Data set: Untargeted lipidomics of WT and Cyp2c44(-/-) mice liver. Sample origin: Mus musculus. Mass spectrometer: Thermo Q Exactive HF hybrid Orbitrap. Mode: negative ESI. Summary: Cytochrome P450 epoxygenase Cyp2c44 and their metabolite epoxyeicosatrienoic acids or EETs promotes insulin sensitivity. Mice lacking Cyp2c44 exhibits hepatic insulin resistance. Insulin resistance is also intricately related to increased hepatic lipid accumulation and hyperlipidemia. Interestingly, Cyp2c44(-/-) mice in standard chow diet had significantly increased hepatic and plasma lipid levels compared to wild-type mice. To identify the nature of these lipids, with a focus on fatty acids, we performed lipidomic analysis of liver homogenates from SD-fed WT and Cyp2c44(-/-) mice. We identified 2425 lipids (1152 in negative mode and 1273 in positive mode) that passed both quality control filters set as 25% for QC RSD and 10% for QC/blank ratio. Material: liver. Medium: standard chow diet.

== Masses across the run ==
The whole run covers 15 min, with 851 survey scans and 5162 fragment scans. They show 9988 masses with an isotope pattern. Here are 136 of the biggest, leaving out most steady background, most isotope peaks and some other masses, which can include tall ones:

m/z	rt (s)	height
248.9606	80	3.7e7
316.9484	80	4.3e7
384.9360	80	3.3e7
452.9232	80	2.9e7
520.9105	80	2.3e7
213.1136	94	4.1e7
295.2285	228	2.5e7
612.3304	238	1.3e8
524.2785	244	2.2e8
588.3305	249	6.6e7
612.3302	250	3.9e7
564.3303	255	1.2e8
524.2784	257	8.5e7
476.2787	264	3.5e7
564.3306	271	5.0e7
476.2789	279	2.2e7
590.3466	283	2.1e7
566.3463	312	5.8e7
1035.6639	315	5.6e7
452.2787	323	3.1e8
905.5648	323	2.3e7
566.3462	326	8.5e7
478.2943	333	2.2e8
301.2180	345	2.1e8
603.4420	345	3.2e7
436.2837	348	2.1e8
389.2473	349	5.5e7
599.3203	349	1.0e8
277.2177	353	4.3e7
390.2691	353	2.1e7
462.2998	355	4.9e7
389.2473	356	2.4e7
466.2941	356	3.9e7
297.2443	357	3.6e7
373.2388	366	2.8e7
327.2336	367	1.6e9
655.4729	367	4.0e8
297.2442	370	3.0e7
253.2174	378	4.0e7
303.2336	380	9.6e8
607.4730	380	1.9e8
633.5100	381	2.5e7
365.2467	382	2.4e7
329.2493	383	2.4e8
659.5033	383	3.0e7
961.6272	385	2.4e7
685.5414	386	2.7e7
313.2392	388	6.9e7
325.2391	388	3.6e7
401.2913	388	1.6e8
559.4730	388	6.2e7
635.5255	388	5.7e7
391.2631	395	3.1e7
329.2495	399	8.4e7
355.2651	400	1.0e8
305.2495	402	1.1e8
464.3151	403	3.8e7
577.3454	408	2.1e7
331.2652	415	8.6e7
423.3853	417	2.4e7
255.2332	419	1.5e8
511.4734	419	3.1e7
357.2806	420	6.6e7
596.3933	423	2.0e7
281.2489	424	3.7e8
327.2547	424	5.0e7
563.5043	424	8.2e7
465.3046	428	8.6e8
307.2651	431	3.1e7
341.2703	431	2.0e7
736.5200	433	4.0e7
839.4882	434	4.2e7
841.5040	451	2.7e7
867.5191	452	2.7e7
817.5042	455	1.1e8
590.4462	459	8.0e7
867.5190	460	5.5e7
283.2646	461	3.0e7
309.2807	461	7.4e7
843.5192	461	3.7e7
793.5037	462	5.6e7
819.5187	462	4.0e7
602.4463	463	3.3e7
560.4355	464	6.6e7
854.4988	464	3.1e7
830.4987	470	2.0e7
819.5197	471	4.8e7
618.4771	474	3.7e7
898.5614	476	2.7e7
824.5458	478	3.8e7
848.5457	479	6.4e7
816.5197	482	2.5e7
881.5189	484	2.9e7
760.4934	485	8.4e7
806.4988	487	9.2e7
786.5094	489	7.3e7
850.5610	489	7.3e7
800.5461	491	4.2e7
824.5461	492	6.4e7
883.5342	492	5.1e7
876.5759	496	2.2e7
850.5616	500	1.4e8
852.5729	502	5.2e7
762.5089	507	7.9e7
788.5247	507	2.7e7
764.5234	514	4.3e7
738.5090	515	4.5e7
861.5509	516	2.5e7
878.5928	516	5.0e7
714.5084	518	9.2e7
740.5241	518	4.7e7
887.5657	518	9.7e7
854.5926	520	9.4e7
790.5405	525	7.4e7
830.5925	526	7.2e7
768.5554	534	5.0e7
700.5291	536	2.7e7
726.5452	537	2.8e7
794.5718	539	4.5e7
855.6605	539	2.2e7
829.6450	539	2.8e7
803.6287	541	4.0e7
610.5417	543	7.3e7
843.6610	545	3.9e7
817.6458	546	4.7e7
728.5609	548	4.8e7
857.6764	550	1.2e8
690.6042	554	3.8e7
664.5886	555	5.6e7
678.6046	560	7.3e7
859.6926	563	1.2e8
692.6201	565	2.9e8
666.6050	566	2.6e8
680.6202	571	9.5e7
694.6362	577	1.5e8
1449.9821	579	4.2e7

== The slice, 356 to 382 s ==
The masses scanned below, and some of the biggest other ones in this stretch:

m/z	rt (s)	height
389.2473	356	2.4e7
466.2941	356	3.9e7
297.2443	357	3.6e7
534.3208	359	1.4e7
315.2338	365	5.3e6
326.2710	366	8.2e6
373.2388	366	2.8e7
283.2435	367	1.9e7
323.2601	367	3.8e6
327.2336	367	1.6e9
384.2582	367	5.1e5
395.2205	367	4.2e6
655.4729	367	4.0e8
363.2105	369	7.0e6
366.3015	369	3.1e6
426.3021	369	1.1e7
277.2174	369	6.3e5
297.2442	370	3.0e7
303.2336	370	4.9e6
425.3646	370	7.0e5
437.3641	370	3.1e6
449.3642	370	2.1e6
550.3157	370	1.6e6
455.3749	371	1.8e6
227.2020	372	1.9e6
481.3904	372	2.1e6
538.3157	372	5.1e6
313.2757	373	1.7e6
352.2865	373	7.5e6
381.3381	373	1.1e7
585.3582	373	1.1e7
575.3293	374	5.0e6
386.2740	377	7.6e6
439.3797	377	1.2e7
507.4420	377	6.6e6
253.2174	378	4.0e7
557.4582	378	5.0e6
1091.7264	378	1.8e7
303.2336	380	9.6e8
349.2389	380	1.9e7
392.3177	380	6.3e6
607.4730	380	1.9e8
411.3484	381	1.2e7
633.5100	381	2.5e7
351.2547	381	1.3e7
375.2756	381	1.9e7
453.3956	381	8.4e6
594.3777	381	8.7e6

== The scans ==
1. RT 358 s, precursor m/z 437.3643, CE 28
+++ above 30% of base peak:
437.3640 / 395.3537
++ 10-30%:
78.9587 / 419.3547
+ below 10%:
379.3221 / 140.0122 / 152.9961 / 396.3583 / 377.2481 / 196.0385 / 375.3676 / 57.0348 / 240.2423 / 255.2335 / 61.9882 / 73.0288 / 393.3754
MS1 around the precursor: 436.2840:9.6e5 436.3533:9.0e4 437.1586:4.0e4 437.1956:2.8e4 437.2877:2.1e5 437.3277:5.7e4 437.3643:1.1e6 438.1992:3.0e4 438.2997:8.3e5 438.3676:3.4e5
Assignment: The ion is C27H49O4-. (p = 0.99).
Fragment ions: 57.0348 = C3H5O-; 73.0288 = C3H5O2-; 255.2335 = C16H31O2-; 379.3221 = C24H43O3- (loss of C3H6O); 393.3754 = C26H49O2- (loss of CO2); 395.3537 = C25H47O3- (loss of C2H2O); 419.3547 = C27H47O3- (loss of H2O); 437.3640 = C27H49O4- precursor

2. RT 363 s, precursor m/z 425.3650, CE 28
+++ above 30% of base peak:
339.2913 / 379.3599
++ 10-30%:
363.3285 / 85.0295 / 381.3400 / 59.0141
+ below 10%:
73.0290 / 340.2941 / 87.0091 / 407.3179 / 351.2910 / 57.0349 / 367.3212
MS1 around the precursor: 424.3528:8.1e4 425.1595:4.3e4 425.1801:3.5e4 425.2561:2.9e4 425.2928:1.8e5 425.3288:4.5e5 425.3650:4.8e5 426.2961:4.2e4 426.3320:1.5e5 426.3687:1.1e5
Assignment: Mass differences fit CH2O2 to 379.3599. Tentative formulas, best first: C26H49O4- 0.93. Under C26H49O4-: assigned ions: 379.3599 C25H47O2-, 367.3212 C23H43O3-, 363.3285 C24H43O2-, 351.2910 C22H39O3-, 339.2913 C21H39O3-, 87.0091 C3H3O3-, 85.0295 C4H5O2-, 73.0290 C3H5O2-, 59.0141 C2H3O2-, 57.0349 C3H5O-. The spectrum may be mixed.

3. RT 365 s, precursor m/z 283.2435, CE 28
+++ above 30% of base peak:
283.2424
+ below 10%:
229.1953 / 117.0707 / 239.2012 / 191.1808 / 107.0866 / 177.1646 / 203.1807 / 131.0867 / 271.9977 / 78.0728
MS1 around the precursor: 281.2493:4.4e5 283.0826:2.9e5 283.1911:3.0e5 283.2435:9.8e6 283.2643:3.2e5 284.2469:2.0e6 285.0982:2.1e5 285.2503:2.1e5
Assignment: Tentative composition C21H31-. May be an in-source fragment. (p = 0.51).
Fragment ions: 107.0866 = C8H11-; 117.0707 = C9H9-; 131.0867 = C10H11-; 177.1646 = C13H21-; 191.1808 = C14H23- (loss of C7H8); 203.1807 = C15H23- (loss of C6H8); 283.2424 = C21H31- precursor

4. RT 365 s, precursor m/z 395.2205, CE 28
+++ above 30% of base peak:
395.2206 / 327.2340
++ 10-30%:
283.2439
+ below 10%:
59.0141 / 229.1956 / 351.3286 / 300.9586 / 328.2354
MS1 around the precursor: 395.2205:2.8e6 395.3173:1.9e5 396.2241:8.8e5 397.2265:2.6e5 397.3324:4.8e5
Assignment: Lipid FA 22:6 (C22H32O2, [M-H+HCOONa]-); chains and positions are not fixed. This ion alone may not settle the call. (p = 0.93).
Fragment ions: 59.0141 = C2H3O2-; 229.1956 = C17H25-; 283.2439 = C21H31-; 327.2340 = C22H31O2- (loss of CHNaO2); 395.2206 = C23H32NaO4- precursor

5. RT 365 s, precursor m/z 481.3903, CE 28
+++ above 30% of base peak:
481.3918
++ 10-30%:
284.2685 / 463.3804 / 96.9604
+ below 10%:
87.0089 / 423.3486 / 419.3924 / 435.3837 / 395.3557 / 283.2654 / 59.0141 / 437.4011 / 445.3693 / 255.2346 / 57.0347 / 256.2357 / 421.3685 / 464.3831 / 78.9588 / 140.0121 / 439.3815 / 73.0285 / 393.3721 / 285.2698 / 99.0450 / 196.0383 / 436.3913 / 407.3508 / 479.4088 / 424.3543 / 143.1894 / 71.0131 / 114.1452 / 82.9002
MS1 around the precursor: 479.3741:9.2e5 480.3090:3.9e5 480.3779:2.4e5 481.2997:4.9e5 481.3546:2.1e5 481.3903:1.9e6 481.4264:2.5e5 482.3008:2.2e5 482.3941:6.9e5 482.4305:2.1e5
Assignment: Tentative composition C29H53O5-. (p = 0.79).
Fragment ions: 57.0347 = C3H5O-; 59.0141 = C2H3O2-; 71.0131 = C3H3O2-; 87.0089 = C3H3O3-; 99.0450 = C5H7O2-; 283.2654 = C18H35O2-; 421.3685 = C27H49O3- (loss of C2H4O2); 423.3486 = C26H47O4- (loss of C3H6O); 435.3837 = C28H51O3- (loss of CH2O2); 437.4011 = C28H53O3- (loss of CO2); 439.3815 = C27H51O4- (loss of C2H2O); 445.3693 = C29H49O3- (loss of 2 H2O); 463.3804 = C29H51O4- (loss of H2O); 481.3918 = C29H53O5- precursor

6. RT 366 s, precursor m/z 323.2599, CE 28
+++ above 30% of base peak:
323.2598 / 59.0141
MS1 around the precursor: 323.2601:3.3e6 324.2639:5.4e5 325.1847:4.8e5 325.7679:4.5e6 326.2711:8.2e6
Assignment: Tentative composition C20H35O3-. (p = 0.57).
Fragment ions: 59.0141 = C2H3O2-; 323.2598 = C20H35O3- precursor

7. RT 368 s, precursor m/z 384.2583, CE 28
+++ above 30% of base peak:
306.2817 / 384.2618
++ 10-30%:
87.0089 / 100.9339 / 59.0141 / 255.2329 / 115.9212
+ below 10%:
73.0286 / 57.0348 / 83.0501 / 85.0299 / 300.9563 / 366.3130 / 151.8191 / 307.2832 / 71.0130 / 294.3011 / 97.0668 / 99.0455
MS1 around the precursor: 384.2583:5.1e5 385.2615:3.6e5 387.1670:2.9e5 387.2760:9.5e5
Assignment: Small ions: 99.0455 C5H7O2-, 87.0089 C3H3O3-, 85.0299 C4H5O2-, 83.0501 C5H7O-, 59.0141 C2H3O2-, 57.0348 C3H5O-.

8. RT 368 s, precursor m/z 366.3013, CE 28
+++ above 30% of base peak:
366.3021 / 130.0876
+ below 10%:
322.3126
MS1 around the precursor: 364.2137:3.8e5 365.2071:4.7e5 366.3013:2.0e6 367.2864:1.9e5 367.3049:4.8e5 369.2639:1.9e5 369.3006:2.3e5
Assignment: C22H40NO3-; most likely C22H41NO3 as [M-H]-. No structure assigned. (p = 0.98). Class: Carboxylic acids and derivatives.
Fragment ions: 130.0876 = C6H12NO2-; 322.3126 = C21H40NO- (loss of CO2); 366.3021 = C22H40NO3- precursor

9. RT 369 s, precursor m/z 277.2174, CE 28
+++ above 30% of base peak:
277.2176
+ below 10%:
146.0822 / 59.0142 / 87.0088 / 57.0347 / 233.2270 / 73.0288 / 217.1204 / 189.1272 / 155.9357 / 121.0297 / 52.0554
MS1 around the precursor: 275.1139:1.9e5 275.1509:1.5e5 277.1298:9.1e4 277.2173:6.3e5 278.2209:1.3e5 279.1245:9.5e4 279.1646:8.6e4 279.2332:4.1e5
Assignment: Tentative composition C18H29O2-. May be an in-source fragment.

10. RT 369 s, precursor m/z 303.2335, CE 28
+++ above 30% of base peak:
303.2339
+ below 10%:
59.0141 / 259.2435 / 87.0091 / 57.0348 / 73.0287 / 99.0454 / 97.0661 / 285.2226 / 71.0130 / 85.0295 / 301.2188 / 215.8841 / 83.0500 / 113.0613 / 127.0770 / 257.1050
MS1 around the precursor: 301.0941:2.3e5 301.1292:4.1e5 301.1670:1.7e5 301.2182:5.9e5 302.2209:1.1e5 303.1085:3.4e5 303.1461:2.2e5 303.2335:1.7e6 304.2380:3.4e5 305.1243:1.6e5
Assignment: C20H31O2-; most likely C20H32O2 as [M-H]-. No structure assigned. (p = 0.85).
Fragment ions: 57.0348 = C3H5O-; 59.0141 = C2H3O2-; 71.0130 = C3H3O2-; 73.0287 = C3H5O2-; 83.0500 = C5H7O-; 85.0295 = C4H5O2-; 97.0661 = C6H9O-; 99.0454 = C5H7O2-; 113.0613 = C6H9O2-; 127.0770 = C7H11O2-; 259.2435 = C19H31- (loss of CO2); 285.2226 = C20H29O- (loss of H2O); 303.2339 = C20H31O2- precursor

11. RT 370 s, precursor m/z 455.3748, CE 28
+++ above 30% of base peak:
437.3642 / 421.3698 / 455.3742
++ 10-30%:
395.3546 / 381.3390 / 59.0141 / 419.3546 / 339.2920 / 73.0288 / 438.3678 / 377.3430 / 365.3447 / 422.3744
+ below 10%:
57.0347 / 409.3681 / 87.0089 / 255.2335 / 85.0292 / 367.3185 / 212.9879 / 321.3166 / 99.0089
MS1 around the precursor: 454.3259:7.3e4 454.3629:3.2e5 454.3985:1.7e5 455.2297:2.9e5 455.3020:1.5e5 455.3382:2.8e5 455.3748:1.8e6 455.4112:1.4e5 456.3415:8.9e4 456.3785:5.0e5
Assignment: The ion is C27H51O5-. (p = 0.99).
Fragment ions: 57.0347 = C3H5O-; 59.0141 = C2H3O2-; 73.0288 = C3H5O2-; 85.0292 = C4H5O2-; 87.0089 = C3H3O3-; 99.0089 = C4H3O3-; 255.2335 = C16H31O2-; 321.3166 = C22H41O-; 339.2920 = C21H39O3-; 377.3430 = C25H45O2- (loss of C2H6O3); 381.3390 = C24H45O3- (loss of C3H6O2); 395.3546 = C25H47O3- (loss of C2H4O2); 409.3681 = C26H49O3- (loss of CH2O2); 419.3546 = C27H47O3- (loss of 2 H2O); 437.3642 = C27H49O4- (loss of H2O); 455.3742 = C27H51O5- precursor

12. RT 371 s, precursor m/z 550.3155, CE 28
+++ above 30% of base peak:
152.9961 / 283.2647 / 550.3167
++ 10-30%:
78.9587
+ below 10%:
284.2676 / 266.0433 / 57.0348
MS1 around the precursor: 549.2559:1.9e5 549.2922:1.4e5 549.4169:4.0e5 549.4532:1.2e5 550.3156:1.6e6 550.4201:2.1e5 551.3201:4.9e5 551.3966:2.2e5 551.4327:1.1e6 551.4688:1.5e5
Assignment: Tentative composition C26H49NO9P-. (p = 0.67). Class: Glycerophospholipids.
Fragment ions: 57.0348 = C3H5O-; 78.9587 = O3P-; 152.9961 = C3H6O5P-; 266.0433 = C8H13NO7P-; 283.2647 = C18H35O2-; 550.3167 = C26H49NO9P- precursor
Chance of each structure for C26H50NO9P [M-H]-: CCCCCCCCCCCCCCCCCC(=O)OCC(O)COP(=O)(O)OC1CNC(C(=O)O)C1 (0.13); CCCCCCCCCCCCCCCCCC(=O)OCC(COP(=O)(O)OCCNC=O)OC(C)=O (in silico) (0.03); other (0.84)

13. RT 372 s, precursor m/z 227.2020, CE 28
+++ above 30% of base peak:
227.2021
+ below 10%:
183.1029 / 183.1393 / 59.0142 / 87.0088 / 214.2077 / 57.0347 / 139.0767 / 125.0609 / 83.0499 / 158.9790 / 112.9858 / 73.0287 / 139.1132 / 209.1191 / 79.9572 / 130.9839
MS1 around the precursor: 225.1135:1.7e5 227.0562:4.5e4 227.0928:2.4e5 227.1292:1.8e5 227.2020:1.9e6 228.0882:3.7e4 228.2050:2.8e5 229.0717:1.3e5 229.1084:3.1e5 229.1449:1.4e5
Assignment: Tentative composition C14H27O2-.

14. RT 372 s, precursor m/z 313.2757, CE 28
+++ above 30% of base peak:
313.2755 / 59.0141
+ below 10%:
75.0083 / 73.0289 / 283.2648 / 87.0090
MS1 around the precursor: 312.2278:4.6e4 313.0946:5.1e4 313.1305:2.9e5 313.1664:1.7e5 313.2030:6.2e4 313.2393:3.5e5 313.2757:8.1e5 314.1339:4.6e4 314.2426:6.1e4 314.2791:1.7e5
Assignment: C19H37O3-; most likely C19H38O3 as [M-H]-. No structure assigned. A better scan would help confirm this. (p = 0.82) The spectrum may be mixed.
Fragment ions: 59.0141 = C2H3O2-; 73.0289 = C3H5O2-; 75.0083 = C2H3O3-; 87.0090 = C3H3O3-; 283.2648 = C18H35O2- (loss of CH2O); 313.2755 = C19H37O3- precursor

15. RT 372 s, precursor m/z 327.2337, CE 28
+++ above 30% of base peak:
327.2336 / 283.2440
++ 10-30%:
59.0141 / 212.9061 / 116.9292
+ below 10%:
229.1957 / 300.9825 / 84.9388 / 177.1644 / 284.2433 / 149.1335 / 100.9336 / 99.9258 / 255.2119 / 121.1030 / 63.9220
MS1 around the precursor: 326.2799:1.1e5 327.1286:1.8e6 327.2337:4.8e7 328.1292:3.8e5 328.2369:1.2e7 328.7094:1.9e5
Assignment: Comes out with scan 4, and the two masses fit one molecule, C22H32O2, as [M-H+HCOONa]- there and [M-H]- here. Probably FA 22:6, C22H32O2, as [M-H]-. (p = 0.88).
Fragment ions: 59.0141 = C2H3O2-; 121.1030 = C9H13-; 149.1335 = C11H17-; 177.1644 = C13H21-; 229.1957 = C17H25- (loss of C5H6O2); 255.2119 = C19H27- (loss of C3H4O2); 283.2440 = C21H31- (loss of CO2); 327.2336 = C22H31O2- precursor

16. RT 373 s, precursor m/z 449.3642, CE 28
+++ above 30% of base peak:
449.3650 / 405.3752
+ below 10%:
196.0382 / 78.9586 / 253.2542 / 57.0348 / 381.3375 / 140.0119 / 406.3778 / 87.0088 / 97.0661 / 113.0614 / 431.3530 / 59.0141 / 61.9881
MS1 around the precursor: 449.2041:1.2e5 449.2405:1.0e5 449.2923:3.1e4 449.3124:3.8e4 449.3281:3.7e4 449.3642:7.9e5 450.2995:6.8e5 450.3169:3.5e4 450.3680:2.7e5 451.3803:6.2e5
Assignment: The ion is C28H49O4-. (p = 1.00). Class: Fatty Acyls.
Fragment ions: 57.0348 = C3H5O-; 59.0141 = C2H3O2-; 87.0088 = C3H3O3-; 97.0661 = C6H9O-; 113.0614 = C6H9O2-; 253.2542 = C17H33O-; 381.3375 = C24H45O3- (loss of C4H4O); 405.3752 = C27H49O2- (loss of CO2); 431.3530 = C28H47O3- (loss of H2O); 449.3650 = C28H49O4- precursor

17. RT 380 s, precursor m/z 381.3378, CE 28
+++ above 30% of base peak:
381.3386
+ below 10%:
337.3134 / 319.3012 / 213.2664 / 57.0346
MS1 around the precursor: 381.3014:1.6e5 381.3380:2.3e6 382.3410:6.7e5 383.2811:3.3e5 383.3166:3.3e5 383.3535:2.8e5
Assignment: The ion is C24H45O3-. A better scan would help confirm this.

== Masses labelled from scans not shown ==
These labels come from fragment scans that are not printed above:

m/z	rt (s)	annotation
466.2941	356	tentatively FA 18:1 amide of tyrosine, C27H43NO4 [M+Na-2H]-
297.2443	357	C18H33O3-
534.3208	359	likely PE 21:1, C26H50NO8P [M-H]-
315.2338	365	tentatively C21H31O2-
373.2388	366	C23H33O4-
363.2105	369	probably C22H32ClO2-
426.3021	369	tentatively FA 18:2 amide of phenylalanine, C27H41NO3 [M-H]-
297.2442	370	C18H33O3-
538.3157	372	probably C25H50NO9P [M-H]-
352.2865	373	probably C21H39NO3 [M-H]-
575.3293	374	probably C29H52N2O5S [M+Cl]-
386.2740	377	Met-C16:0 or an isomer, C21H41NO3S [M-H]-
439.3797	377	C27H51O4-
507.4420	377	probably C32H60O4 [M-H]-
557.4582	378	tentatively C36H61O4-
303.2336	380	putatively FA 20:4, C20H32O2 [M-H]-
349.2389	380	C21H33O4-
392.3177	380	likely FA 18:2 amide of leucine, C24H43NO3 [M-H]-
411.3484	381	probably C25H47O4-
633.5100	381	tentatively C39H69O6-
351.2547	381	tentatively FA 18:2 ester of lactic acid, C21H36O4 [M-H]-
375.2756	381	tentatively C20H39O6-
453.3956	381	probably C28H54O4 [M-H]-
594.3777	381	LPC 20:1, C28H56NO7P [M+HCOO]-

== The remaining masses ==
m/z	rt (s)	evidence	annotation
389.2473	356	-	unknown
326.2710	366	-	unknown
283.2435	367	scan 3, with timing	C21H31-, probably an in-source fragment of the molecule that gives 327.2336 (likely FA 22:6)
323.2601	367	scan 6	tentatively C20H35O3-
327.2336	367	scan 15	likely FA 22:6, C22H32O2 [M-H]-
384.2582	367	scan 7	unknown
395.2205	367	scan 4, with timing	probably [M-H+HCOONa]- of the molecule that gives 327.2336 (likely FA 22:6)
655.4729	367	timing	probably [2M-H]- of the molecule that gives 327.2336 (likely FA 22:6)
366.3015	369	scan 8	probably C22H41NO3 [M-H]-
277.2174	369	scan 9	tentatively C18H29O2-
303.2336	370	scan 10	probably C20H32O2 [M-H]-
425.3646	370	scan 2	unknown
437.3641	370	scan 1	C27H49O4-
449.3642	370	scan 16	C28H49O4-
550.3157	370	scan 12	tentatively C26H49NO9P-
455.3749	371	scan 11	C27H51O5-
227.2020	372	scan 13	tentatively C14H27O2-
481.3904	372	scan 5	tentatively C29H53O5-
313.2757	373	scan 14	probably C19H38O3 [M-H]- (the spectrum may be mixed)
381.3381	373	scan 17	probably C24H45O3-
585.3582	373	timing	probably [M+HCOO]- of the molecule that gives 575.3293 (C29H52N2O5S)
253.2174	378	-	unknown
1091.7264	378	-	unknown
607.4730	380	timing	probably [2M-H]- of the molecule that gives 303.2336 (putatively FA 20:4)

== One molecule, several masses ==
- At 367 s, 4 masses probably come from one molecule, likely FA 22:6 (C22H32O2): 327.2336 [M-H]-, 395.2205 [M-H+HCOONa]-, 655.4729 [2M-H]- and 283.2435 fragment.
- At 374 s, 2 masses probably come from one molecule, C29H52N2O5S: 575.3293 [M+Cl]- and 585.3582 [M+HCOO]-.
- At 380 s, 2 masses probably come from one molecule, putatively FA 20:4 (C20H32O2): 303.2336 [M-H]- and 607.4730 [2M-H]-.